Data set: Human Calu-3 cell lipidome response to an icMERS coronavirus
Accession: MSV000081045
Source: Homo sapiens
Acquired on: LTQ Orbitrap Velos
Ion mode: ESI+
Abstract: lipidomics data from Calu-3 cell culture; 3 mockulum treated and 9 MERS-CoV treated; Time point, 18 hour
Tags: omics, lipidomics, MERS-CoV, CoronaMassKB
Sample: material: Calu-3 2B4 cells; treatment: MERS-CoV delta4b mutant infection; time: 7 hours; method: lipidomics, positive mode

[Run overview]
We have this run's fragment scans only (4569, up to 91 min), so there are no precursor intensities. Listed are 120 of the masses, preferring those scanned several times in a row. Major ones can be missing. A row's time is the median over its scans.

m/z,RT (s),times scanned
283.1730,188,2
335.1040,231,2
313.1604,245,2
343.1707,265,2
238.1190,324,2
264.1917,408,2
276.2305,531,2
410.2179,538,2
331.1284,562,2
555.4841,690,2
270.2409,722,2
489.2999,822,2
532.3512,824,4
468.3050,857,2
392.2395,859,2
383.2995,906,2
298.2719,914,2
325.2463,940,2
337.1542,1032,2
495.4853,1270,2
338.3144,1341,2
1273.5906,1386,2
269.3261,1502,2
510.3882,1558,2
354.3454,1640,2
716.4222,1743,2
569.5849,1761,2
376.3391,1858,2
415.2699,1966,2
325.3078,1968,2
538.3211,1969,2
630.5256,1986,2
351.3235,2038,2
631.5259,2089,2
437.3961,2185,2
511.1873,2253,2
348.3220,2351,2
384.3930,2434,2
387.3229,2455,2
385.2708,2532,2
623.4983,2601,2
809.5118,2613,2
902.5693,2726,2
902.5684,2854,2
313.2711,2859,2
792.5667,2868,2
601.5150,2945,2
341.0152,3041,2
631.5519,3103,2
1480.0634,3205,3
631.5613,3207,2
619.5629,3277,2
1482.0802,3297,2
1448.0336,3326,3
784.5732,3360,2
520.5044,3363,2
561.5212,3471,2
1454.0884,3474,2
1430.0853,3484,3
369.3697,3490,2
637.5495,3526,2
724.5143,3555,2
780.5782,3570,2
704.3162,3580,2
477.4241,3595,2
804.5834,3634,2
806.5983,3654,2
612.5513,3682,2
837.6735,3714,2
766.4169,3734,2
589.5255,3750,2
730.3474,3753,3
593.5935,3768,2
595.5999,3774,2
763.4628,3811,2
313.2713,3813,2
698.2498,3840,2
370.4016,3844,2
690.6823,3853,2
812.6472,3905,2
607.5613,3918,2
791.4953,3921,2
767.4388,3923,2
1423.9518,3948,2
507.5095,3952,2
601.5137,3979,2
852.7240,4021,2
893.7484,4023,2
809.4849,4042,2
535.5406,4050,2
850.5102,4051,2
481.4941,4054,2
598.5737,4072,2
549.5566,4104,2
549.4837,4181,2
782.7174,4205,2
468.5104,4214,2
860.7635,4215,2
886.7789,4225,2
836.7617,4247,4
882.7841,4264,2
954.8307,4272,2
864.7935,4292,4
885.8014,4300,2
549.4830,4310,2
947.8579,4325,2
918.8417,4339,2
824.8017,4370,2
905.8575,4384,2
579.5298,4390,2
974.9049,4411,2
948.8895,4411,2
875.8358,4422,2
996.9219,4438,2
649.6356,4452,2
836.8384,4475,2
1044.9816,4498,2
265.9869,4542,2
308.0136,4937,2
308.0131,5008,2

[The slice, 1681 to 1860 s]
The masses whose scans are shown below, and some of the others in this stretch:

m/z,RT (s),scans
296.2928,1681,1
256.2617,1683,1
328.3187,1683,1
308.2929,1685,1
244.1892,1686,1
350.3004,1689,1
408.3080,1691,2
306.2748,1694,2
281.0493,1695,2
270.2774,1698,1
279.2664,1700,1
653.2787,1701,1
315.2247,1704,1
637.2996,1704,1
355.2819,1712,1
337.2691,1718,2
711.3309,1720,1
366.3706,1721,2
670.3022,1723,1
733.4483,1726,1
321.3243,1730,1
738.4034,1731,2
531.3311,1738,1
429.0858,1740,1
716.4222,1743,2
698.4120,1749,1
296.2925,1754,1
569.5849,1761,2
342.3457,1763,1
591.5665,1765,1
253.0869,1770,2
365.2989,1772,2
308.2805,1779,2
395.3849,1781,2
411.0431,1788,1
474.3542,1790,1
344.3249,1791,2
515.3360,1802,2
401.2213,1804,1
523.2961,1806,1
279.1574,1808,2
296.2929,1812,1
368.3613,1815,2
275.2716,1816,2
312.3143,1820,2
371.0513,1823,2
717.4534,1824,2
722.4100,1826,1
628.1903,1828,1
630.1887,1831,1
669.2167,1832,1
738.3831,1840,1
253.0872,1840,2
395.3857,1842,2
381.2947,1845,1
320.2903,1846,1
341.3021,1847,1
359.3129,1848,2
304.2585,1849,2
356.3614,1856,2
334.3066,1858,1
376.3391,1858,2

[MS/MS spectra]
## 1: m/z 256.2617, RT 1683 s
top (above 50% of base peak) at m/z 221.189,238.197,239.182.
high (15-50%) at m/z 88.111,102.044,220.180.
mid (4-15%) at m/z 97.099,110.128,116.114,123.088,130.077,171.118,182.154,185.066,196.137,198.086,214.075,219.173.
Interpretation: Ion formula probably C16H34NO+. Much of the strong signal is not assigned to this ion.

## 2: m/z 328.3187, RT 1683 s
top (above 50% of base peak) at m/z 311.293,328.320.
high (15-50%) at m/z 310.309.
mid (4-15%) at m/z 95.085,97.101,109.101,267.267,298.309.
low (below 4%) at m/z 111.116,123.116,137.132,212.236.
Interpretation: [M+H]+ of C20H41NO2; probably NAE 18:0, CCCCCCCCCCCCCCCCCC(=O)NCCO or a near isomer. Confidence 0.70. Class: Organonitrogen compounds.
Assigned peaks:
- m/z 95.085 C7H11+
- m/z 97.101 C7H13+
- m/z 109.101 C8H13+
- m/z 123.116 C9H15+
- m/z 267.267 C18H35O+ (C2H7NO lost)
- m/z 298.309 C19H40NO+ (CH2O lost)
- m/z 310.309 C20H40NO+ (H2O lost)
- m/z 311.293 C20H39O2+ (NH3 lost)
- m/z 328.320 precursor

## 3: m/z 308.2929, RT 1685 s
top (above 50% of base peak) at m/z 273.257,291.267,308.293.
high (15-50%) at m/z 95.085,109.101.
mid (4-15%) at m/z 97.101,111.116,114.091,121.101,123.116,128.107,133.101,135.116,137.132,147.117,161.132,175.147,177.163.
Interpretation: Likely the lipid FA 20:2 amide (C20H37NO, [M+H]+). Confidence 0.88.
Assigned peaks:
- m/z 95.085 C7H11+
- m/z 97.101 C7H13+
- m/z 109.101 C8H13+
- m/z 111.116 C8H15+
- m/z 114.091 C6H12NO+
- m/z 121.101 C9H13+
- m/z 123.116 C9H15+
- m/z 128.107 C7H14NO+
- m/z 133.101 C10H13+
- m/z 135.116 C10H15+
- m/z 137.132 C10H17+
- m/z 147.117 C11H15+
- m/z 161.132 C12H17+
- m/z 177.163 C13H21+
- m/z 273.257 C20H33+ (H2O + NH3 lost)
- m/z 291.267 C20H35O+ (NH3 lost)
- m/z 308.293 precursor

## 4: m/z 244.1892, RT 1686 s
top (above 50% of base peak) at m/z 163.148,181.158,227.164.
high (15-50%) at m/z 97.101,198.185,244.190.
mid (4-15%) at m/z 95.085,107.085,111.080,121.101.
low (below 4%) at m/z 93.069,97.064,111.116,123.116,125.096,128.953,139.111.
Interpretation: Composition C13H26NO3+; not identified further. Confidence 1.00.
Assigned peaks:
- m/z 95.085 C7H11+
- m/z 97.101 C7H13+
- m/z 107.085 C8H11+
- m/z 111.080 C7H11O+
- m/z 121.101 C9H13+
- m/z 163.148 C12H19+
- m/z 181.158 C12H21O+ (CH5NO2 lost)
- m/z 198.185 C12H24NO+ (CH2O2 lost)
- m/z 227.164 C13H23O3+ (NH3 lost)
- m/z 244.190 precursor

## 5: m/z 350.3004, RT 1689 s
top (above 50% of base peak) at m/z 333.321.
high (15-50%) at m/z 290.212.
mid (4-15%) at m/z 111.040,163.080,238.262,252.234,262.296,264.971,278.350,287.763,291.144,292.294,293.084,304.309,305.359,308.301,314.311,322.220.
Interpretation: Ion formula probably C20H41NNaO2+. This ion alone may not settle the call.

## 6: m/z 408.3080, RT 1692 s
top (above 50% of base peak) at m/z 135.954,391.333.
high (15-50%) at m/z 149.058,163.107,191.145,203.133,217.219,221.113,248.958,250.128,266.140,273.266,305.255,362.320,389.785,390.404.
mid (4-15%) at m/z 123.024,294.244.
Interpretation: Ion formula probably C24H42NO4+. Much of the strong signal is not assigned to this ion.

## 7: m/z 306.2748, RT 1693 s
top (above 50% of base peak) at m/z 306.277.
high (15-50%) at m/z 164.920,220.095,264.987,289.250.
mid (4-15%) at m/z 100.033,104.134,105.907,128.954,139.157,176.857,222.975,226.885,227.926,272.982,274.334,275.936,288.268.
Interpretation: Ion formula probably C18H37NNaO+. This ion alone may not settle the call.

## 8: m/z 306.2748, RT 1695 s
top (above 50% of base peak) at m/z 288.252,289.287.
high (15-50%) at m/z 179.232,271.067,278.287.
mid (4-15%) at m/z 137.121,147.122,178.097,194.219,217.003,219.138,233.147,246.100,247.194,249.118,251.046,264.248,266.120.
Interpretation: Ion formula probably C18H37NNaO+. This ion alone may not settle the call. Much of the strong signal is not assigned to this ion.

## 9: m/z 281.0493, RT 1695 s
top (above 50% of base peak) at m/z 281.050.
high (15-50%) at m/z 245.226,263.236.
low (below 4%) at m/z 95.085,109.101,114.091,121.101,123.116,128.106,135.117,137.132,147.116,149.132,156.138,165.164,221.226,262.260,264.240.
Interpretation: By mass alone: 95.085 C7H11+. Formula: undetermined. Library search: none.

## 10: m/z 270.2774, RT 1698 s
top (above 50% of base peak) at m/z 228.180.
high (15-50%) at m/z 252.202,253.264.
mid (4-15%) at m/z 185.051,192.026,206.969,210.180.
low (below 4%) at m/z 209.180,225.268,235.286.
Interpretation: Ion formula probably C17H36NO+. A better scan would help confirm this. Much of the strong signal is not assigned to this ion.

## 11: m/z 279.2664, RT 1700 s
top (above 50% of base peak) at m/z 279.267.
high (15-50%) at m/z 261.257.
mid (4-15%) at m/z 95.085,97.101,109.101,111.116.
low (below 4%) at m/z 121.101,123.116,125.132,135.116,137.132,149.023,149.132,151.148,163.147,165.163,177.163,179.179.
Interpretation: Tentatively the lipid FA 19:1 (C19H36O2, [M+H-H2O]+). Confidence 0.52.
Assigned peaks:
- m/z 95.085 C7H11+
- m/z 97.101 C7H13+
- m/z 109.101 C8H13+
- m/z 111.116 C8H15+
- m/z 121.101 C9H13+
- m/z 123.116 C9H15+
- m/z 125.132 C9H17+
- m/z 135.116 C10H15+
- m/z 137.132 C10H17+
- m/z 149.132 C11H17+
- m/z 151.148 C11H19+
- m/z 163.147 C12H19+
- m/z 165.163 C12H21+
- m/z 177.163 C13H21+
- m/z 179.179 C13H23+
- m/z 261.257 C19H33+ (H2O lost)
- m/z 279.267 precursor

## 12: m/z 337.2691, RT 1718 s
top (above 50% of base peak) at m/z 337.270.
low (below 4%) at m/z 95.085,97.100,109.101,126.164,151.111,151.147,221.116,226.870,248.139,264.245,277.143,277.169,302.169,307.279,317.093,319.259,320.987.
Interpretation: Ion formula probably C19H38NaO3+. This ion alone may not settle the call.

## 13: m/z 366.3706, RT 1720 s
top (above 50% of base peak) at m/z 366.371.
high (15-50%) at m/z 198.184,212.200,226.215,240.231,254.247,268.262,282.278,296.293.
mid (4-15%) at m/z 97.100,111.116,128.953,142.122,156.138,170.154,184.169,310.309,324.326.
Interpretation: C24H48NO+; most likely C24H47NO as [M+H]+. No structure assigned. Confidence 0.98. Class: Fatty Acyls.
Assigned peaks:
- m/z 97.100 C7H13+
- m/z 111.116 C8H15+
- m/z 142.122 C8H16NO+
- m/z 156.138 C9H18NO+
- m/z 170.154 C10H20NO+
- m/z 184.169 C11H22NO+
- m/z 198.184 C12H24NO+
- m/z 212.200 C13H26NO+
- m/z 226.215 C14H28NO+
- m/z 240.231 C15H30NO+
- m/z 254.247 C16H32NO+
- m/z 268.262 C17H34NO+ (C7H14 lost)
- m/z 282.278 C18H36NO+ (C6H12 lost)
- m/z 296.293 C19H38NO+ (C5H10 lost)
- m/z 310.309 C20H40NO+ (C4H8 lost)
- m/z 324.326 C21H42NO+ (C3H6 lost)
- m/z 366.371 precursor

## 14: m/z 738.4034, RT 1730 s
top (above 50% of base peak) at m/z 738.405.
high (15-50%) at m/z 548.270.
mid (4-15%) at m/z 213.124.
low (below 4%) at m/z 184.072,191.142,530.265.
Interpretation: Candidate ion formulas, none certain: C42H57N3NaO7+, score 0.16. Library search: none.

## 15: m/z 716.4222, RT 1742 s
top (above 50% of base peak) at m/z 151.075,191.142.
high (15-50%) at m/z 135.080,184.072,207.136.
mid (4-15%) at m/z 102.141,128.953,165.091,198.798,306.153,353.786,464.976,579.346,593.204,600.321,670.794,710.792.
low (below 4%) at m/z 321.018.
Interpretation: By mass alone: 135.080 C9H11O+. Candidate ion formulas, none certain: C40H63NO8P+, score 0.20. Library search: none.

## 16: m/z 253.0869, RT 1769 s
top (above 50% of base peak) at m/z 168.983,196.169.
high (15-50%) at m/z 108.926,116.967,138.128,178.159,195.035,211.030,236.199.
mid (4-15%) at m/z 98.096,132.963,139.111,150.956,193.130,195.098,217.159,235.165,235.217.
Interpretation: By mass alone: 139.111 C9H15O+. Formula: undetermined. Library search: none.

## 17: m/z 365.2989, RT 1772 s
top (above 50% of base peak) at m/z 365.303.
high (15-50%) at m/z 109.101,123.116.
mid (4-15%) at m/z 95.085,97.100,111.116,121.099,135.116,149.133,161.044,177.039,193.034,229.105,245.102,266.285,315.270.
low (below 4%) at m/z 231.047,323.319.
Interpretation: Ion formula probably C21H42NaO3+. This ion alone may not settle the call.

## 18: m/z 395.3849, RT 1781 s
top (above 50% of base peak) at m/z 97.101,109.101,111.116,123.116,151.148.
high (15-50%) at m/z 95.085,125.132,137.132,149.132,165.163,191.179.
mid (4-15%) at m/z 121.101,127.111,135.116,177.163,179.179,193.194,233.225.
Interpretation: C26H51O2+; most likely C26H50O2 as [M+H]+. No structure assigned. Confidence 0.80.
Assigned peaks:
- m/z 95.085 C7H11+
- m/z 97.101 C7H13+
- m/z 109.101 C8H13+
- m/z 111.116 C8H15+
- m/z 121.101 C9H13+
- m/z 123.116 C9H15+
- m/z 125.132 C9H17+
- m/z 127.111 C8H15O+
- m/z 135.116 C10H15+
- m/z 137.132 C10H17+
- m/z 149.132 C11H17+
- m/z 151.148 C11H19+
- m/z 165.163 C12H21+
- m/z 177.163 C13H21+
- m/z 179.179 C13H23+
- m/z 191.179 C14H23+
- m/z 193.194 C14H25+

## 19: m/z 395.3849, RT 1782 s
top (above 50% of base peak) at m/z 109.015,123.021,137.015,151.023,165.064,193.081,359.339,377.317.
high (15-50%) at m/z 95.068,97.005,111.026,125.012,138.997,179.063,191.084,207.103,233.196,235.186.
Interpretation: Composition C26H51O2+; not identified further. A better scan would help confirm this. Much of the strong signal is not assigned to this ion.

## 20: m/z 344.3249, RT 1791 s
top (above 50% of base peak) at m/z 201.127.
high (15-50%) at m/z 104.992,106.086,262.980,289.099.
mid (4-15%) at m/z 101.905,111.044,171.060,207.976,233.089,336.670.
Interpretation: By mass alone: 111.044 C6H7O2+, 106.086 C4H12NO2+. Formula: undetermined. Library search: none.

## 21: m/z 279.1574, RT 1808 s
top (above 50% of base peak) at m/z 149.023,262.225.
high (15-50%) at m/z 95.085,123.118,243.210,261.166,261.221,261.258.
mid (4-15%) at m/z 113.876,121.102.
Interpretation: Composition C16H23O4+; not identified further. A better scan would help confirm this.

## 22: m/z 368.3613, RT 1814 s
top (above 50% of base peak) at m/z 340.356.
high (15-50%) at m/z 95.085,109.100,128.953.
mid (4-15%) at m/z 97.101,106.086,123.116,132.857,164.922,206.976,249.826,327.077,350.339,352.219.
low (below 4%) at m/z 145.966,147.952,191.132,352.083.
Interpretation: By mass alone: 123.116 C9H15+, 109.100 C8H13+, 106.086 C4H12NO2+, 97.101 C7H13+, 95.085 C7H11+. Formula: undetermined. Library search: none.

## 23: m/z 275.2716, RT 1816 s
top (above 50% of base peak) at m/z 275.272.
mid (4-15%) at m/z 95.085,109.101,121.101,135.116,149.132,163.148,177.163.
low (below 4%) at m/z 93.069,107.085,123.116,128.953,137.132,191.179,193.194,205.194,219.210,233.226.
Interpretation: Composition C20H35+; not identified further. Confidence 1.00. Class: Unsaturated hydrocarbons.
Assigned peaks:
- m/z 93.069 C7H9+
- m/z 95.085 C7H11+
- m/z 107.085 C8H11+
- m/z 109.101 C8H13+
- m/z 121.101 C9H13+
- m/z 123.116 C9H15+
- m/z 135.116 C10H15+
- m/z 137.132 C10H17+
- m/z 149.132 C11H17+
- m/z 163.148 C12H19+
- m/z 177.163 C13H21+ (C7H14 lost)
- m/z 191.179 C14H23+ (C6H12 lost)
- m/z 193.194 C14H25+ (C6H10 lost)
- m/z 205.194 C15H25+ (C5H10 lost)
- m/z 219.210 C16H27+ (C4H8 lost)
- m/z 233.226 C17H29+ (C3H6 lost)
- m/z 275.272 precursor

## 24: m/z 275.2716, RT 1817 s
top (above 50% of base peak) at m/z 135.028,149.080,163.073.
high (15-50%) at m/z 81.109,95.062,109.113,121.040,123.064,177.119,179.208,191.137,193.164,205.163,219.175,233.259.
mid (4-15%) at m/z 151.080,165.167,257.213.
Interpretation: Composition C20H35+; not identified further. A better scan would help confirm this. Much of the strong signal is not assigned to this ion.

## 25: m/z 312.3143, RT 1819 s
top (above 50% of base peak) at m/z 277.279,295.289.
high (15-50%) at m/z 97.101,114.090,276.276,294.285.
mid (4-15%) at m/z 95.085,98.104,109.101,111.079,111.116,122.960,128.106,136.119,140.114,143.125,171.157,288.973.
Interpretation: Neutral losses: NH3 to 295.289, H2O + NH3 to 277.279. By mass alone: 111.116 C8H15+, 109.101 C8H13+, 97.101 C7H13+, 95.085 C7H11+. Formula: undetermined. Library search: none.

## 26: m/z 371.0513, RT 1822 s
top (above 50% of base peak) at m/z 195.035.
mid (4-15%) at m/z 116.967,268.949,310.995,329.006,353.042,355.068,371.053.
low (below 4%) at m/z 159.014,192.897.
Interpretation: Reads as metal adduct ion. A better scan would help confirm this. Confidence 0.76.

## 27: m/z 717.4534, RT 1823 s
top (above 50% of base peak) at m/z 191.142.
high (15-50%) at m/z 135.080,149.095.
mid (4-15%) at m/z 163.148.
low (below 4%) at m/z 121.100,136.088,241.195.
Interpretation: [M+NH4]+ of C42H57N3O6, probably Antioxidant TH-1790, Cc1cc(C(C)(C)C)c(O)c(C)c1Cn1c(=O)n(Cc2c(C)cc(C(C)(C)C)c(O)c2C)c(=O)n(Cc2c(C)cc(C(C)(C)C)c(O)c2C)c1=O. Confidence 0.82.
Assigned peaks:
- m/z 135.080 C9H11O+
- m/z 149.095 C10H13O+
- m/z 163.148 C12H19+
- m/z 191.142 C13H19O+ (*Cc1c(C)cc(C(C)(C)C)c(O)c1C)
Possible structures for C42H57N3O6 [M+NH4]+ (probability):
- Antioxidant TH-1790, Cc1cc(C(C)(C)C)c(O)c(C)c1Cn1c(=O)n(Cc2c(C)cc(C(C)(C)C)c(O)c2C)c(=O)n(Cc2c(C)cc(C(C)(C)C)c(O)c2C)c1=O, p=82%
- other, p=18%

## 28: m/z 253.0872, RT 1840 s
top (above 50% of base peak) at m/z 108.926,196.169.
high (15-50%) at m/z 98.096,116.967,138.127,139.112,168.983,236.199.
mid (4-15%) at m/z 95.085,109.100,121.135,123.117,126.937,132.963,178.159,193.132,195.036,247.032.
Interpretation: By mass alone: 95.085 C7H11+. Formula: undetermined. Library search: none.

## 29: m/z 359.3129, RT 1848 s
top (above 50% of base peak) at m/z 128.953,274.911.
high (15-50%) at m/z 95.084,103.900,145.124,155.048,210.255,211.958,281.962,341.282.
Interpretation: Ion formula probably C21H43O4+. A better scan would help confirm this.

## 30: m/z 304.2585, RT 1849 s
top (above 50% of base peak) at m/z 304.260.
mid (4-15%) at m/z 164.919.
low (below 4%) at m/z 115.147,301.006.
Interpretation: Composition C18H35NNaO+; not identified further. This ion alone may not settle the call.

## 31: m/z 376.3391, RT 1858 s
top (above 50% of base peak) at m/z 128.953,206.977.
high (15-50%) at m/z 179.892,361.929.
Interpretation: Ion formula probably C21H46NO4+. A better scan would help confirm this.

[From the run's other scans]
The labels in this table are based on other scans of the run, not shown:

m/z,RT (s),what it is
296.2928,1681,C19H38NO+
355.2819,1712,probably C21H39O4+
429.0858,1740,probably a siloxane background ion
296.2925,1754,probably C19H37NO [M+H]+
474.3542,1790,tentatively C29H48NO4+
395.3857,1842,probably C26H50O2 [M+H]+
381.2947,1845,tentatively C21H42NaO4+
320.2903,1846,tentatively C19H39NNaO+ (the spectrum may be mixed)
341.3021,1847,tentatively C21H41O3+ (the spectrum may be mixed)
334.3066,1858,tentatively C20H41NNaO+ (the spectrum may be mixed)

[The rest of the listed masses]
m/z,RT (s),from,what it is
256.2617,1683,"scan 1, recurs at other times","tentatively C16H34NO+ (the spectrum may be mixed) (perhaps background, or a peak's tail)"
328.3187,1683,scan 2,"likely NAE 18:0 or an isomer, C20H41NO2 [M+H]+"
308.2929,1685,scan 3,"likely FA 20:2 amide, C20H37NO [M+H]+"
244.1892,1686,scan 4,C13H26NO3+
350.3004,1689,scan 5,tentatively C20H41NNaO2+
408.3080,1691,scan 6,tentatively C24H42NO4+ (the spectrum may be mixed)
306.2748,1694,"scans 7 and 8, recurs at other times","tentatively C18H37NNaO+ (perhaps background, or a peak's tail)"
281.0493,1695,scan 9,unlabelled
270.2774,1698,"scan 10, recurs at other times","tentatively C17H36NO+ (the spectrum may be mixed) (perhaps background, or a peak's tail)"
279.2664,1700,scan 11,"tentatively FA 19:1, C19H36O2 [M+H-H2O]+"
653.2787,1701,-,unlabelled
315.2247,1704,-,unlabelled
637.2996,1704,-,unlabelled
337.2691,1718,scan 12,tentatively C19H38NaO3+
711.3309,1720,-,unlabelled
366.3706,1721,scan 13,probably C24H47NO [M+H]+
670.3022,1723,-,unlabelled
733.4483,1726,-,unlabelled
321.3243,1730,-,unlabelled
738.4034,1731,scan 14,unlabelled
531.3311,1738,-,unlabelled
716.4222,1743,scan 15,unlabelled
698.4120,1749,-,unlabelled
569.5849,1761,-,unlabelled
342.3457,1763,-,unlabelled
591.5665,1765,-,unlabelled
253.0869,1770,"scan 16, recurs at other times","unlabelled (perhaps background, or a peak's tail)"
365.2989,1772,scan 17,tentatively C21H42NaO3+
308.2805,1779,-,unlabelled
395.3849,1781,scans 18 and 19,probably C26H50O2 [M+H]+
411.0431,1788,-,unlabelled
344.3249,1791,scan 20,unlabelled
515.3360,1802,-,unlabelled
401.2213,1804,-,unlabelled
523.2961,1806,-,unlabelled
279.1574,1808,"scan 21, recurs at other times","probably C16H23O4+ (perhaps background, or a peak's tail)"
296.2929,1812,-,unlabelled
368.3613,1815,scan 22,unlabelled
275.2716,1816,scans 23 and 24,C20H35+
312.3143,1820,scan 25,unlabelled
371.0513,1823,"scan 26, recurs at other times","probably a metal adduct ion (perhaps background, or a peak's tail)"
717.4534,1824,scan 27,"likely Antioxidant TH-1790, C42H57N3O6 [M+NH4]+, usually a lab contaminant"
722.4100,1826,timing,"probably [M+Na]+ of the molecule that gives 717.4534 (likely Antioxidant TH-1790), usually a lab contaminant"
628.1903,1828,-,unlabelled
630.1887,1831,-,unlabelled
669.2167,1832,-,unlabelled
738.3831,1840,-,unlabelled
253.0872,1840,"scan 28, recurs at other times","unlabelled (perhaps background, or a peak's tail)"
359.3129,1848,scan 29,tentatively C21H43O4+
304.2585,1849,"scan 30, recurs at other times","probably C18H35NNaO+ (perhaps background, or a peak's tail)"
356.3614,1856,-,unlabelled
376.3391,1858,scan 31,tentatively C21H46NO4+

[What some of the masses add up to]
- At 1824 s, 2 masses probably come from one molecule, likely Antioxidant TH-1790 (C42H57N3O6), usually a lab contaminant: 717.4534 [M+NH4]+ and 722.4100 [M+Na]+.